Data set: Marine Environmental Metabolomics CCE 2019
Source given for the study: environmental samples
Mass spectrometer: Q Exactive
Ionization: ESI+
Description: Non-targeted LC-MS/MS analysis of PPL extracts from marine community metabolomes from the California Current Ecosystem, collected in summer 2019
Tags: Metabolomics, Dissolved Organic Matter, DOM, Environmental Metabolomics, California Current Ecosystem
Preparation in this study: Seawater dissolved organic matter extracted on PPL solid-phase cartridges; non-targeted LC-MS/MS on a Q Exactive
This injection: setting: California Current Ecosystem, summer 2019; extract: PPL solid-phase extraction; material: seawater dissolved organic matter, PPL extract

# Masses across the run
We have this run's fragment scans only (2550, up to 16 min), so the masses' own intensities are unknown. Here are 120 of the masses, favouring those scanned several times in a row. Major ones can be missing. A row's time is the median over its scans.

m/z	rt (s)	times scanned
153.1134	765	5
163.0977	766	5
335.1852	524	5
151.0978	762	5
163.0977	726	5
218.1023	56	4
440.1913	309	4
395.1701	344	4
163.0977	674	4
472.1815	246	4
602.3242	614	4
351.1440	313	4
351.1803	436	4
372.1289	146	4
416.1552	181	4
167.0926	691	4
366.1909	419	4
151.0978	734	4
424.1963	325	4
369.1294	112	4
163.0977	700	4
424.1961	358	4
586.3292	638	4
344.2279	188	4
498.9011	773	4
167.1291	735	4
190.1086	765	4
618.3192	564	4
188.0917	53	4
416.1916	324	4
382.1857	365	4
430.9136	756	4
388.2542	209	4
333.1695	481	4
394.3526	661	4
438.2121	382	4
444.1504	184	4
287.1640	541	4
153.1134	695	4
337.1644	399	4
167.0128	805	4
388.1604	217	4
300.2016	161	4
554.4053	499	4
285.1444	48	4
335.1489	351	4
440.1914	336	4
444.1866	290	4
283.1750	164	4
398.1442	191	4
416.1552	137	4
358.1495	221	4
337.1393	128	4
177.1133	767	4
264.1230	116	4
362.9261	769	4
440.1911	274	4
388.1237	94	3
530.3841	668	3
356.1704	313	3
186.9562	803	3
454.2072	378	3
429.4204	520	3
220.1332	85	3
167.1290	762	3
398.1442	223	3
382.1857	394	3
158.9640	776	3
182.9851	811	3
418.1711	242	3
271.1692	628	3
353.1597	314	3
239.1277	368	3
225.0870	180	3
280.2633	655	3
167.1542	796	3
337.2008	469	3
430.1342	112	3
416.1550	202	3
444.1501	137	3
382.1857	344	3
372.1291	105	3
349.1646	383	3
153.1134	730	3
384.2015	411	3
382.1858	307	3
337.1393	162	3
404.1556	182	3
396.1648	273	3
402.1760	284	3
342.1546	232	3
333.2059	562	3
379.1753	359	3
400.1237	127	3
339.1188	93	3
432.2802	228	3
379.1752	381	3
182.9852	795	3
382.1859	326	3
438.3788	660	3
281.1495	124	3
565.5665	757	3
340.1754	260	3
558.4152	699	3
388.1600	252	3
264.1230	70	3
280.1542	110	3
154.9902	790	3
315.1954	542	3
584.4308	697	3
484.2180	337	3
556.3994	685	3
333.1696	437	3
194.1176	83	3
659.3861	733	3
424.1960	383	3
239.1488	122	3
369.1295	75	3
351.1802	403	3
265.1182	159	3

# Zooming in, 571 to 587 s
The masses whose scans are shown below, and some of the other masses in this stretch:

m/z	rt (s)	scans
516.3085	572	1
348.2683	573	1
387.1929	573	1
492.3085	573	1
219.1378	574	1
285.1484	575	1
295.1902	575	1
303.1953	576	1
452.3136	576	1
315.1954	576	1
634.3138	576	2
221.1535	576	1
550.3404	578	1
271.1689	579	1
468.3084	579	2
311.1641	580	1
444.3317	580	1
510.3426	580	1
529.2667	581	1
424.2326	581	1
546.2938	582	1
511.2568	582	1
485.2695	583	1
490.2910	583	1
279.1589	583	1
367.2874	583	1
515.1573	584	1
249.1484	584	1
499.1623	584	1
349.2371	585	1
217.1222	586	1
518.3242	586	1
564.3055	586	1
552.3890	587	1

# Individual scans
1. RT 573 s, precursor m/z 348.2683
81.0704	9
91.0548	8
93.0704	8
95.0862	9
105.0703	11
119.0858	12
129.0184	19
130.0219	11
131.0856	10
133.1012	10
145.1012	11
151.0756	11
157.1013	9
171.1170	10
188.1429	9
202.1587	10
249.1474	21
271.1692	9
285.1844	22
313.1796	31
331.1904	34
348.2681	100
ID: Fragments with one fitting formula: 171.1170 C13H15+, 157.1013 C12H13+, 131.0856 C10H11+, 129.0184 C5H5O4+, 119.0858 C9H11+, 105.0703 C8H9+, 95.0862 C7H11+, 93.0704 C7H9+, 91.0548 C7H7+, 81.0704 C6H9+. Commonly read as 91.0548 (benzyl or tropylium), though other structures fit. No formula scored well. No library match.

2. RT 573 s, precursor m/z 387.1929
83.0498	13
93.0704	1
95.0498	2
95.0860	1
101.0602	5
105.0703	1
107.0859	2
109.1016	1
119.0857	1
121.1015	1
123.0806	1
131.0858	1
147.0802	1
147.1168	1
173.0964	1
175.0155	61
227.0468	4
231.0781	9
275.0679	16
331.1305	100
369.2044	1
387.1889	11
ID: Tentative composition C21H27N2O5+. Estimated probability 0.75.
Assigned peaks: 83.0498: C5H7O+; 101.0602: C5H9O2+; 275.0679: C13H11N2O5+ (C8H16 lost); 331.1305: C17H19N2O5+ (C4H8 lost); 387.1889: precursor

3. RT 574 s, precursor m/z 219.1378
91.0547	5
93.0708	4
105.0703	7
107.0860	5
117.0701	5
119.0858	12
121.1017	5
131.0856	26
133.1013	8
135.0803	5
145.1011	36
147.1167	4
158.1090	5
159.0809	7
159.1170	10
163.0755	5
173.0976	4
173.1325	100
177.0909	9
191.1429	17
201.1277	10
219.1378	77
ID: Composition C14H19O2+; not identified further. Estimated probability 1.00.
Assigned peaks: 91.0547: C7H7+ (C7H12O2 lost); 105.0703: C8H9+ (C6H10O2 lost); 107.0860: C8H11+ (C6H8O2 lost); 117.0701: C9H9+ (C5H10O2 lost); 119.0858: C9H11+ (C5H8O2 lost); 121.1017: C9H13+ (C5H6O2 lost); 131.0856: C10H11+ (C4H8O2 lost); 135.0803: C9H11O+ (C5H8O lost); 159.0809: C11H11O+ (C3H8O lost); 159.1170: C12H15+ (C2H4O2 lost); 163.0755: C10H11O2+ (C4H8 lost); 173.1325: C13H17+ (CH2O2 lost); 177.0909: C11H13O2+ (C3H6 lost); 191.1429: C13H19O+ (CO lost); 201.1277: C14H17O+ (H2O lost); 219.1378: precursor

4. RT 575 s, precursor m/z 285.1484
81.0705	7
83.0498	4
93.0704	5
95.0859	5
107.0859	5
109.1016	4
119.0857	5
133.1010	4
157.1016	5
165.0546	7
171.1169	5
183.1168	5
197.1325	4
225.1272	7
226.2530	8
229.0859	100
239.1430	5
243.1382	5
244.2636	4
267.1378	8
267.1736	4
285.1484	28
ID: Composition C18H21O3+; not identified further. Estimated probability 1.00.
Assigned peaks: 81.0705: C6H9+; 93.0704: C7H9+ (C11H12O3 lost); 95.0859: C7H11+ (C11H10O3 lost); 107.0859: C8H11+ (C10H10O3 lost); 109.1016: C8H13+ (C10H8O3 lost); 119.0857: C9H11+ (C9H10O3 lost); 157.1016: C12H13+ (C6H8O3 lost); 165.0546: C9H9O3+ (C9H12 lost); 171.1169: C13H15+ (C5H6O3 lost); 183.1168: C14H15+ (C4H6O3 lost); 197.1325: C15H17+ (C3H4O3 lost); 225.1272: C16H17O+ (C2H4O2 lost); 229.0859: C14H13O3+ (C4H8 lost); 239.1430: C17H19O+ (CH2O2 lost); 243.1382: C16H19O2+ (C2H2O lost); 267.1378: C18H19O2+ (H2O lost); 285.1484: precursor

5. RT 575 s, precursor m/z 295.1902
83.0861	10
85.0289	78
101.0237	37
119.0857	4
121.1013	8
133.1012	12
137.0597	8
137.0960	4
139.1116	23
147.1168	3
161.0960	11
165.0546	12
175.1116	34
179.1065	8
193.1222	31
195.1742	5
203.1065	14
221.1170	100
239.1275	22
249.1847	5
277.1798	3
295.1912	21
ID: Ion C17H27O4+, likely [M+H]+ of C17H26O4; structure open. Estimated probability 0.87.
Assigned peaks: 83.0861: C6H11+; 85.0289: C4H5O2+; 101.0237: C4H5O3+ (C13H22O lost); 119.0857: C9H11+ (C8H16O4 lost); 121.1013: C9H13+ (C8H14O4 lost); 137.0597: C8H9O2+ (C9H18O2 lost); 139.1116: C9H15O+ (C8H12O3 lost); 161.0960: C11H13O+ (C6H14O3 lost); 165.0546: C9H9O3+ (C8H18O lost); 175.1116: C12H15O+ (C5H12O3 lost); 179.1065: C11H15O2+ (C6H12O2 lost); 193.1222: C12H17O2+ (C5H10O2 lost); 195.1742: C13H23O+ (C4H4O3 lost); 221.1170: C13H17O3+ (C4H10O lost); 239.1275: C13H19O4+ (C4H8 lost); 249.1847: C16H25O2+ (CH2O2 lost); 295.1912: precursor

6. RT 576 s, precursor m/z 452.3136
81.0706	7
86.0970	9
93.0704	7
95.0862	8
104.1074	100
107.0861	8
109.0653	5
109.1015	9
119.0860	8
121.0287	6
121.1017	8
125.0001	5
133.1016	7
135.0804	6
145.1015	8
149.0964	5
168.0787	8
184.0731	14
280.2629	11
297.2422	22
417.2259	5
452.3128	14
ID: Ion C22H47NO6P+, likely [M+H]+ of C22H46NO6P; structure open. Estimated probability 0.76. Likely class: Glycerophospholipids.
Assigned peaks: 81.0706: C6H9+; 86.0970: C5H12N+; 93.0704: C7H9+; 95.0862: C7H11+; 104.1074: C5H14NO+; 107.0861: C8H11+; 109.0653: C7H9O+; 109.1015: C8H13+; 119.0860: C9H11+; 121.0287: C7H5O2+; 121.1017: C9H13+; 125.0001: C2H6O4P+; 135.0804: C9H11O+; 149.0964: C10H13O+; 168.0787: C5H15NO3P+; 184.0731: C5H15NO4P+; 452.3128: precursor

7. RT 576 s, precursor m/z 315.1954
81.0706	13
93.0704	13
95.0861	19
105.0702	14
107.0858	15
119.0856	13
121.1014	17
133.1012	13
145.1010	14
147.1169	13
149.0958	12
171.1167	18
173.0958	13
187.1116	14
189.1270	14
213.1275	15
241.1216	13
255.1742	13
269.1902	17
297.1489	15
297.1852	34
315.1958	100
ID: Composition C20H27O3+; not identified further. Estimated probability 1.00.
Assigned peaks: 81.0706: C6H9+; 93.0704: C7H9+; 95.0861: C7H11+; 105.0702: C8H9+; 107.0858: C8H11+; 119.0856: C9H11+ (C11H16O3 lost); 121.1014: C9H13+ (C11H14O3 lost); 147.1169: C11H15+ (C9H12O3 lost); 149.0958: C10H13O+ (C10H14O2 lost); 171.1167: C13H15+ (C7H12O3 lost); 173.0958: C12H13O+ (C8H14O2 lost); 187.1116: C13H15O+ (C7H12O2 lost); 189.1270: C13H17O+ (C7H10O2 lost); 213.1275: C15H17O+ (C5H10O2 lost); 255.1742: C18H23O+ (C2H4O2 lost); 269.1902: C19H25O+ (CH2O2 lost); 297.1852: C20H25O2+ (H2O lost); 315.1958: precursor

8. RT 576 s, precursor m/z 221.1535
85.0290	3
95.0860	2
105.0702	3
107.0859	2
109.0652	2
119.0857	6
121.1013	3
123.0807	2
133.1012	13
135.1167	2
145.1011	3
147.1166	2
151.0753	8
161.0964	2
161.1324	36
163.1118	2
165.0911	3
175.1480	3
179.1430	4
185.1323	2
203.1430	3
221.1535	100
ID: Composition C14H21O2+; not identified further. Estimated probability 1.00.
Assigned peaks: 85.0290: C4H5O2+ (C10H16 lost); 95.0860: C7H11+ (C7H10O2 lost); 105.0702: C8H9+ (C6H12O2 lost); 107.0859: C8H11+ (C6H10O2 lost); 109.0652: C7H9O+ (C7H12O lost); 119.0857: C9H11+ (C5H10O2 lost); 121.1013: C9H13+ (C5H8O2 lost); 123.0807: C8H11O+ (C6H10O lost); 135.1167: C10H15+ (C4H6O2 lost); 147.1166: C11H15+ (C3H6O2 lost); 151.0753: C9H11O2+ (C5H10 lost); 161.0964: C11H13O+ (C3H8O lost); 161.1324: C12H17+ (C2H4O2 lost); 163.1118: C11H15O+ (C3H6O lost); 165.0911: C10H13O2+ (C4H8 lost); 175.1480: C13H19+ (CH2O2 lost); 179.1430: C12H19O+ (C2H2O lost); 185.1323: C14H17+ (2 H2O lost); 203.1430: C14H19O+ (H2O lost); 221.1535: precursor

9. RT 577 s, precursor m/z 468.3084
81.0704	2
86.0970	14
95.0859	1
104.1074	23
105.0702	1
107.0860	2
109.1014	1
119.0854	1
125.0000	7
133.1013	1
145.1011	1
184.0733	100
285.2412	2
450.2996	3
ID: lysophosphatidylcholine; LPC 14:0; C22H46NO7P; [M+H]+. The spectrum gives chain length, not branching or attachment site.
Assigned peaks: 86.0970: C5H12N+; 104.1074: C5H14NO+; 125.0000: C2H6O4P+; 184.0733: C5H15NO4P+

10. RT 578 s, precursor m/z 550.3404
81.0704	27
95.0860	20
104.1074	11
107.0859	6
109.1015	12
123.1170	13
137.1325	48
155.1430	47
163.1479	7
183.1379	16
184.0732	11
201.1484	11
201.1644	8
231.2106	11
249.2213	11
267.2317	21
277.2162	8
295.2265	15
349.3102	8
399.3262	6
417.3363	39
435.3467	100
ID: Ion C27H52NO8S+, likely [M+NH4]+ of C27H48O8S; structure open. Estimated probability 0.89.
Assigned peaks: 81.0704: C6H9+; 95.0860: C7H11+; 107.0859: C8H11+; 109.1015: C8H13+; 123.1170: C9H15+; 137.1325: C10H17+; 155.1430: C10H19O+; 163.1479: C12H19+; 183.1379: C11H19O2+; 201.1484: C11H21O3+; 201.1644: C15H21+; 231.2106: C17H27+; 249.2213: C17H29O+; 267.2317: C17H31O2+; 277.2162: C18H29O2+; 349.3102: C23H41O2+

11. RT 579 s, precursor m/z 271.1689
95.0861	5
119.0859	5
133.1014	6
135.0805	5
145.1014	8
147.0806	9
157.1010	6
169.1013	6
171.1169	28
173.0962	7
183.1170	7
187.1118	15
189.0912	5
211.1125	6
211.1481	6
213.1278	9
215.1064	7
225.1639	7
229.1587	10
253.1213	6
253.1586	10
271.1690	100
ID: Composition C18H23O2+; not identified further. Estimated probability 1.00.
Assigned peaks: 95.0861: C7H11+ (C11H12O2 lost); 119.0859: C9H11+ (C9H12O2 lost); 135.0805: C9H11O+ (C9H12O lost); 147.0806: C10H11O+ (C8H12O lost); 157.1010: C12H13+ (C6H10O2 lost); 169.1013: C13H13+ (C5H10O2 lost); 171.1169: C13H15+ (C5H8O2 lost); 173.0962: C12H13O+ (C6H10O lost); 183.1170: C14H15+ (C4H8O2 lost); 187.1118: C13H15O+ (C5H8O lost); 189.0912: C12H13O2+ (C6H10 lost); 211.1125: C15H15O+ (C3H8O lost); 211.1481: C16H19+ (C2H4O2 lost); 213.1278: C15H17O+ (C3H6O lost); 215.1064: C14H15O2+ (C4H8 lost); 225.1639: C17H21+ (CH2O2 lost); 229.1587: C16H21O+ (C2H2O lost); 253.1586: C18H21O+ (H2O lost); 271.1690: precursor

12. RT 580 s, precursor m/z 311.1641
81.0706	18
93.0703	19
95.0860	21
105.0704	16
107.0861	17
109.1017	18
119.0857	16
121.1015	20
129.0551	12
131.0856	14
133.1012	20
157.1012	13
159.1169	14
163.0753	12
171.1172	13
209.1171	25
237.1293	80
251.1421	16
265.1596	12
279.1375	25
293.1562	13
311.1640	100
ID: Composition C20H23O3+; not identified further. Estimated probability 0.99.
Assigned peaks: 81.0706: C6H9+; 93.0703: C7H9+; 95.0860: C7H11+; 105.0704: C8H9+; 107.0861: C8H11+; 109.1017: C8H13+; 119.0857: C9H11+ (C11H12O3 lost); 121.1015: C9H13+ (C11H10O3 lost); 129.0551: C6H9O3+ (C14H14 lost); 131.0856: C10H11+ (C10H12O3 lost); 157.1012: C12H13+ (C8H10O3 lost); 159.1169: C12H15+ (C8H8O3 lost); 163.0753: C10H11O2+ (C10H12O lost); 171.1172: C13H15+ (C7H8O3 lost); 209.1171: C12H17O3+ (C8H6 lost); 265.1596: C19H21O+ (CH2O2 lost); 311.1640: precursor

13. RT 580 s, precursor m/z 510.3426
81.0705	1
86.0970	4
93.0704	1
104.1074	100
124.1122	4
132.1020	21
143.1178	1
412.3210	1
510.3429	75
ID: Composition C28H48NO7+; not identified further. Estimated probability 0.91. Likely class: Fatty Acyls.
Assigned peaks: 86.0970: C5H12N+; 104.1074: C5H14NO+; 132.1020: C6H14NO2+; 510.3429: precursor

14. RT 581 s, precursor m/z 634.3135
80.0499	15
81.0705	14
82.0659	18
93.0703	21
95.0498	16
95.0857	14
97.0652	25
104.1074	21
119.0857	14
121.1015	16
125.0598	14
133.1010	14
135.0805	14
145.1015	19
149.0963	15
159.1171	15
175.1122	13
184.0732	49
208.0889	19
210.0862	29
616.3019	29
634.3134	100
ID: Fragments with one fitting formula: 159.1171 C12H15+, 149.0963 C10H13O+, 135.0805 C9H11O+, 125.0598 C7H9O2+, 121.1015 C9H13+, 119.0857 C9H11+, 104.1074 C5H14NO+, 97.0652 C6H9O+, 95.0857 C7H11+, 95.0498 C6H7O+, 93.0703 C7H9+, 82.0659 C5H8N+, 81.0705 C6H9+, 80.0499 C5H6N+. Commonly read as 104.1074 (choline), though other structures fit. No formula scored well. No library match.

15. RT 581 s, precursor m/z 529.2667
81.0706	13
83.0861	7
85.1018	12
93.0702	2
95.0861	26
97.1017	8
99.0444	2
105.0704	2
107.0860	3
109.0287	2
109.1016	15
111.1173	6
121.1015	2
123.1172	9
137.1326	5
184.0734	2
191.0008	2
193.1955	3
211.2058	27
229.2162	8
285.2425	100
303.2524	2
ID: Likely the lipid SQMG 14:0 (C23H44O11S, [M+H]+). Estimated probability 0.83.
Assigned peaks: 81.0706: C6H9+; 83.0861: C6H11+; 85.1018: C6H13+; 95.0861: C7H11+; 97.1017: C7H13+; 109.1016: C8H13+; 111.1173: C8H15+; 123.1172: C9H15+; 137.1326: C10H17+; 211.2058: C14H27O+; 229.2162: C14H29O2+; 285.2425: C17H33O3+

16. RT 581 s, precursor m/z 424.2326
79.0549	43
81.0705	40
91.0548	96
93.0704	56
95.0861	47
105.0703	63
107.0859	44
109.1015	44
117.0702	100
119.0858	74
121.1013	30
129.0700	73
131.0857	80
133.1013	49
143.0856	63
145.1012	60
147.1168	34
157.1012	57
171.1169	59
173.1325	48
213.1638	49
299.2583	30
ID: Ion C22H34NO7+, likely [M+NH4]+ of C22H30O7; structure open. Estimated probability 0.84.
Assigned peaks: 79.0549: C6H7+; 81.0705: C6H9+; 91.0548: C7H7+; 93.0704: C7H9+; 95.0861: C7H11+; 105.0703: C8H9+; 107.0859: C8H11+; 109.1015: C8H13+; 117.0702: C9H9+; 119.0858: C9H11+; 121.1013: C9H13+; 129.0700: C10H9+; 131.0857: C10H11+; 143.0856: C11H11+; 147.1168: C11H15+; 157.1012: C12H13+; 171.1169: C13H15+; 173.1325: C13H17+; 213.1638: C16H21+

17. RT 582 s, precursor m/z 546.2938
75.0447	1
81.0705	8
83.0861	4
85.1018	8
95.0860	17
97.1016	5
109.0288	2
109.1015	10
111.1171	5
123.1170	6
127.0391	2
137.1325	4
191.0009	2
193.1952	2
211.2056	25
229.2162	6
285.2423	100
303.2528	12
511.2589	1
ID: Elutes with scan 15, and together they fit one molecule, C23H44O11S, as [M+H]+ there and [M+NH4]+ here. A weak lead: SQMG 14:0, C23H44O11S, [M+NH4]+. Estimated probability 0.67.
Assigned peaks: 81.0705: C6H9+; 85.1018: C6H13+; 95.0860: C7H11+; 97.1016: C7H13+; 109.1015: C8H13+; 111.1171: C8H15+; 123.1170: C9H15+; 211.2056: C14H27O+; 229.2162: C14H29O2+; 285.2423: C17H33O3+; 303.2528: C17H35O4+

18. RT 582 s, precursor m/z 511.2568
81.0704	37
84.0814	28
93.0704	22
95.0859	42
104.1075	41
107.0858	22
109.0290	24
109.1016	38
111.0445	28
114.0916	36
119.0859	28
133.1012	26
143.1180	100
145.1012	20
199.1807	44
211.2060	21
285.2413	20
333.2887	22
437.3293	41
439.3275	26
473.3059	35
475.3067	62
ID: Fragments with one fitting formula: 143.1180 C7H15N2O+, 119.0859 C9H11+, 114.0916 C6H12NO+, 111.0445 C6H7O2+, 109.1016 C8H13+, 109.0290 C6H5O2+, 107.0858 C8H11+, 104.1075 C5H14NO+, 95.0859 C7H11+, 93.0704 C7H9+, 84.0814 C5H10N+, 81.0704 C6H9+. Commonly read as 104.1075 (choline), 84.0814 (lysine or pipecolate immonium), though other structures fit. No formula scored well. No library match.

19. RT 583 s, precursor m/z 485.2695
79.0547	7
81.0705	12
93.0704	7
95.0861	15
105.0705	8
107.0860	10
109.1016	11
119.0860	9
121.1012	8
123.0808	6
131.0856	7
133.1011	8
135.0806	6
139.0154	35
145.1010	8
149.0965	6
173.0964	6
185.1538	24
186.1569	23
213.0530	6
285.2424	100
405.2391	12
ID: Fragments with one fitting formula: 149.0965 C10H13O+, 135.0806 C9H11O+, 131.0856 C10H11+, 123.0808 C8H11O+, 121.1012 C9H13+, 119.0860 C9H11+, 109.1016 C8H13+, 107.0860 C8H11+, 105.0705 C8H9+, 95.0861 C7H11+, 93.0704 C7H9+, 81.0705 C6H9+, 79.0547 C6H7+. No formula scored well. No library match.

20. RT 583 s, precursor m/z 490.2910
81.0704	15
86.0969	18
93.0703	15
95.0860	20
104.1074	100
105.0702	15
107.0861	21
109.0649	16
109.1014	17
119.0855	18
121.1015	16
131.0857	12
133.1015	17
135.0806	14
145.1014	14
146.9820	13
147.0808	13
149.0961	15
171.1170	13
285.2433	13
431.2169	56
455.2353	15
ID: Elutes with scan 9, and together they fit one molecule, C22H46NO7P, as [M+H]+ there and [M+Na]+ here. Likely the lipid LPC 14:0 (C22H46NO7P, [M+Na]+). Estimated probability 0.73.
Assigned peaks: 81.0704: C6H9+; 86.0969: C5H12N+; 93.0703: C7H9+; 95.0860: C7H11+; 104.1074: C5H14NO+; 105.0702: C8H9+; 107.0861: C8H11+; 109.0649: C7H9O+; 109.1014: C8H13+; 119.0855: C9H11+; 121.1015: C9H13+; 131.0857: C10H11+; 135.0806: C9H11O+; 146.9820: C2H5NaO4P+; 147.0808: C10H11O+; 149.0961: C10H13O+; 171.1170: C13H15+; 285.2433: C17H33O3+; 431.2169: C19H37NaO7P+ (C3H9N lost)

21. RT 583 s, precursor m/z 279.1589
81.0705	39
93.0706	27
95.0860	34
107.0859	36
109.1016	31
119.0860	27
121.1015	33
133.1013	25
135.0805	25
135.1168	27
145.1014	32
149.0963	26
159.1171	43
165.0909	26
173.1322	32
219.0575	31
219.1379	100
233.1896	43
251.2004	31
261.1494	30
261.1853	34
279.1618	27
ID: Composition C16H23O4+; not identified further. Estimated probability 0.99.
Assigned peaks: 81.0705: C6H9+ (C10H14O4 lost); 93.0706: C7H9+ (C9H14O4 lost); 95.0860: C7H11+ (C9H12O4 lost); 107.0859: C8H11+ (C8H12O4 lost); 109.1016: C8H13+ (C8H10O4 lost); 119.0860: C9H11+ (C7H12O4 lost); 121.1015: C9H13+ (C7H10O4 lost); 135.0805: C9H11O+ (C7H12O3 lost); 135.1168: C10H15+ (C6H8O4 lost); 149.0963: C10H13O+ (C6H10O3 lost); 159.1171: C12H15+ (C4H8O4 lost); 165.0909: C10H13O2+ (C6H10O2 lost); 173.1322: C13H17+ (C3H6O4 lost); 219.1379: C14H19O2+ (C2H4O2 lost); 261.1494: C16H21O3+ (H2O lost); 279.1618: precursor

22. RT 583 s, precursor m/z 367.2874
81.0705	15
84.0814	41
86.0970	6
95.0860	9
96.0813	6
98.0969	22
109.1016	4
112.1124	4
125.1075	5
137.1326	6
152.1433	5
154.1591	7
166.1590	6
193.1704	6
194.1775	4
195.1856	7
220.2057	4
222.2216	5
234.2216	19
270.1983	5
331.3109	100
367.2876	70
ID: Neutral losses: HCl to 331.3109. Fragments with one fitting formula: 166.1590 C11H20N+, 154.1591 C10H20N+, 137.1326 C10H17+, 125.1075 C7H13N2+, 98.0969 C6H12N+, 96.0813 C6H10N+, 95.0860 C7H11+, 86.0970 C5H12N+, 84.0814 C5H10N+, 81.0705 C6H9+. Commonly read as 84.0814 (lysine or pipecolate immonium), though other structures fit. No formula scored well. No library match.

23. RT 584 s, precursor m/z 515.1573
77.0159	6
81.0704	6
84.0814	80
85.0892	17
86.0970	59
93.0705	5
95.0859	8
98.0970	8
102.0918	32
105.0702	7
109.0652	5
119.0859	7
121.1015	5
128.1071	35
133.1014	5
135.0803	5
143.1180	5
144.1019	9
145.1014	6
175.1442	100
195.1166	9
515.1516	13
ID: Fragments with one fitting formula: 144.1019 C7H14NO2+, 128.1071 C7H14NO+, 121.1015 C9H13+, 119.0859 C9H11+, 109.0652 C7H9O+, 105.0702 C8H9+, 102.0918 C5H12NO+, 98.0970 C6H12N+, 95.0859 C7H11+, 93.0705 C7H9+, 86.0970 C5H12N+, 84.0814 C5H10N+, 81.0704 C6H9+. Commonly read as 86.0970 (leucine or isoleucine immonium), 84.0814 (lysine or pipecolate immonium), though other structures fit. No formula scored well. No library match.

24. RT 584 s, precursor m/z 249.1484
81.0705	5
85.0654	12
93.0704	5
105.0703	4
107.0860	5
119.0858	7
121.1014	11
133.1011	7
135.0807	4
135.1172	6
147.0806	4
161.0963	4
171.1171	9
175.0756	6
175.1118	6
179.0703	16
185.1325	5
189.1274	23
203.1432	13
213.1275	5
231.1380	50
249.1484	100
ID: Composition C15H21O3+; not identified further. Estimated probability 1.00.
Assigned peaks: 81.0705: C6H9+ (C9H12O3 lost); 85.0654: C5H9O+ (C10H12O2 lost); 93.0704: C7H9+ (C8H12O3 lost); 105.0703: C8H9+ (C7H12O3 lost); 107.0860: C8H11+ (C7H10O3 lost); 119.0858: C9H11+ (C6H10O3 lost); 121.1014: C9H13+ (C6H8O3 lost); 135.0807: C9H11O+ (C6H10O2 lost); 135.1172: C10H15+ (C5H6O3 lost); 147.0806: C10H11O+ (C5H10O2 lost); 161.0963: C11H13O+ (C4H8O2 lost); 171.1171: C13H15+ (C2H6O3 lost); 175.0756: C11H11O2+ (C4H10O lost); 175.1118: C12H15O+ (C3H6O2 lost); 179.0703: C10H11O3+ (C5H10 lost); 185.1325: C14H17+ (CH2O2 + H2O lost); 189.1274: C13H17O+ (C2H4O2 lost); 203.1432: C14H19O+ (CH2O2 lost); 213.1275: C15H17O+ (2 H2O lost); 231.1380: C15H19O2+ (H2O lost); 249.1484: precursor

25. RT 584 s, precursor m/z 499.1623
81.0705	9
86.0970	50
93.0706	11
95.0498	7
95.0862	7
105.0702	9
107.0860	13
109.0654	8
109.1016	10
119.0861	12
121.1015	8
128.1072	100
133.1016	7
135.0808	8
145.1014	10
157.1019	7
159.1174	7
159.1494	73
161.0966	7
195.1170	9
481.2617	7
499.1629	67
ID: Fragments with one fitting formula: 159.1494 C8H19N2O+, 159.1174 C12H15+, 157.1019 C12H13+, 135.0808 C9H11O+, 128.1072 C7H14NO+, 121.1015 C9H13+, 119.0861 C9H11+, 109.1016 C8H13+, 109.0654 C7H9O+, 107.0860 C8H11+, 105.0702 C8H9+, 95.0862 C7H11+, 95.0498 C6H7O+, 93.0706 C7H9+, 86.0970 C5H12N+, 81.0705 C6H9+. Commonly read as 86.0970 (leucine or isoleucine immonium), though other structures fit. No formula scored well. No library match.

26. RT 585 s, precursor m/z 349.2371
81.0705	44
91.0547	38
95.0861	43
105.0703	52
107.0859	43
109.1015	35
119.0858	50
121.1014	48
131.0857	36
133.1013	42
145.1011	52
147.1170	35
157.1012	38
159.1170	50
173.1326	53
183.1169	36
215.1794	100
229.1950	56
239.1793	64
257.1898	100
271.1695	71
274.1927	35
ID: Composition C21H33O4+; not identified further. Estimated probability 1.00.
Assigned peaks: 81.0705: C6H9+; 91.0547: C7H7+; 95.0861: C7H11+; 105.0703: C8H9+; 107.0859: C8H11+; 109.1015: C8H13+; 119.0858: C9H11+; 121.1014: C9H13+; 131.0857: C10H11+; 147.1170: C11H15+; 157.1012: C12H13+ (C9H20O4 lost); 159.1170: C12H15+ (C9H18O4 lost); 173.1326: C13H17+ (C8H16O4 lost); 183.1169: C14H15+; 215.1794: C16H23+ (C5H10O4 lost); 229.1950: C17H25+ (C4H8O4 lost); 239.1793: C18H23+; 257.1898: C18H25O+ (C3H8O3 lost); 271.1695: C18H23O2+; 274.1927: C18H26O2+•

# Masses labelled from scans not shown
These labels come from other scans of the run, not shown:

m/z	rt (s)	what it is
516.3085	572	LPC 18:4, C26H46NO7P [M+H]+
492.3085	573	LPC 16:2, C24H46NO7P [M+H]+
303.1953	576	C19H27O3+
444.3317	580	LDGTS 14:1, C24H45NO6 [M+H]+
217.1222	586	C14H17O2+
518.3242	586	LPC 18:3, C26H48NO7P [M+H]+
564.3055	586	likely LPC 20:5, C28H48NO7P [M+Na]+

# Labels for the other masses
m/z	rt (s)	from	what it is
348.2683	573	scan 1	unassigned
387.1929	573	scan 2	tentatively C21H27N2O5+
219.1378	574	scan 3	C14H19O2+
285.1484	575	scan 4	C18H21O3+
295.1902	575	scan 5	probably C17H26O4 [M+H]+
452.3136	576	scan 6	probably C22H46NO6P [M+H]+
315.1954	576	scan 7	C20H27O3+
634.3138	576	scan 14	unassigned
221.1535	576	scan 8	C14H21O2+
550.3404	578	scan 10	probably C27H48O8S [M+NH4]+
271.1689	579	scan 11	C18H23O2+
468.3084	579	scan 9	LPC 14:0, C22H46NO7P [M+H]+
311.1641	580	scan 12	C20H23O3+
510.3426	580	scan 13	C28H48NO7+
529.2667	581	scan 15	likely SQMG 14:0, C23H44O11S [M+H]+
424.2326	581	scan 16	probably C22H30O7 [M+NH4]+
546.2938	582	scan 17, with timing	probably [M+NH4]+ of the molecule that gives 529.2667 (likely SQMG 14:0)
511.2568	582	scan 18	unassigned
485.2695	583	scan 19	unassigned
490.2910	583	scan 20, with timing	probably [M+Na]+ of the molecule that gives 468.3084 (LPC 14:0)
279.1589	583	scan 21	C16H23O4+
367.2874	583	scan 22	unassigned
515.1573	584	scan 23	unassigned
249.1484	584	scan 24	C15H21O3+
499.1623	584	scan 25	unassigned
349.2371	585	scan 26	C21H33O4+
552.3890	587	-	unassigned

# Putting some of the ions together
- At 579 s, 2 masses probably come from one molecule, LPC 14:0 (C22H46NO7P): 468.3084 [M+H]+ and 490.2910 [M+Na]+.
- At 581 s, 2 masses probably come from one molecule, likely SQMG 14:0 (C23H44O11S): 529.2667 [M+H]+ and 546.2938 [M+NH4]+.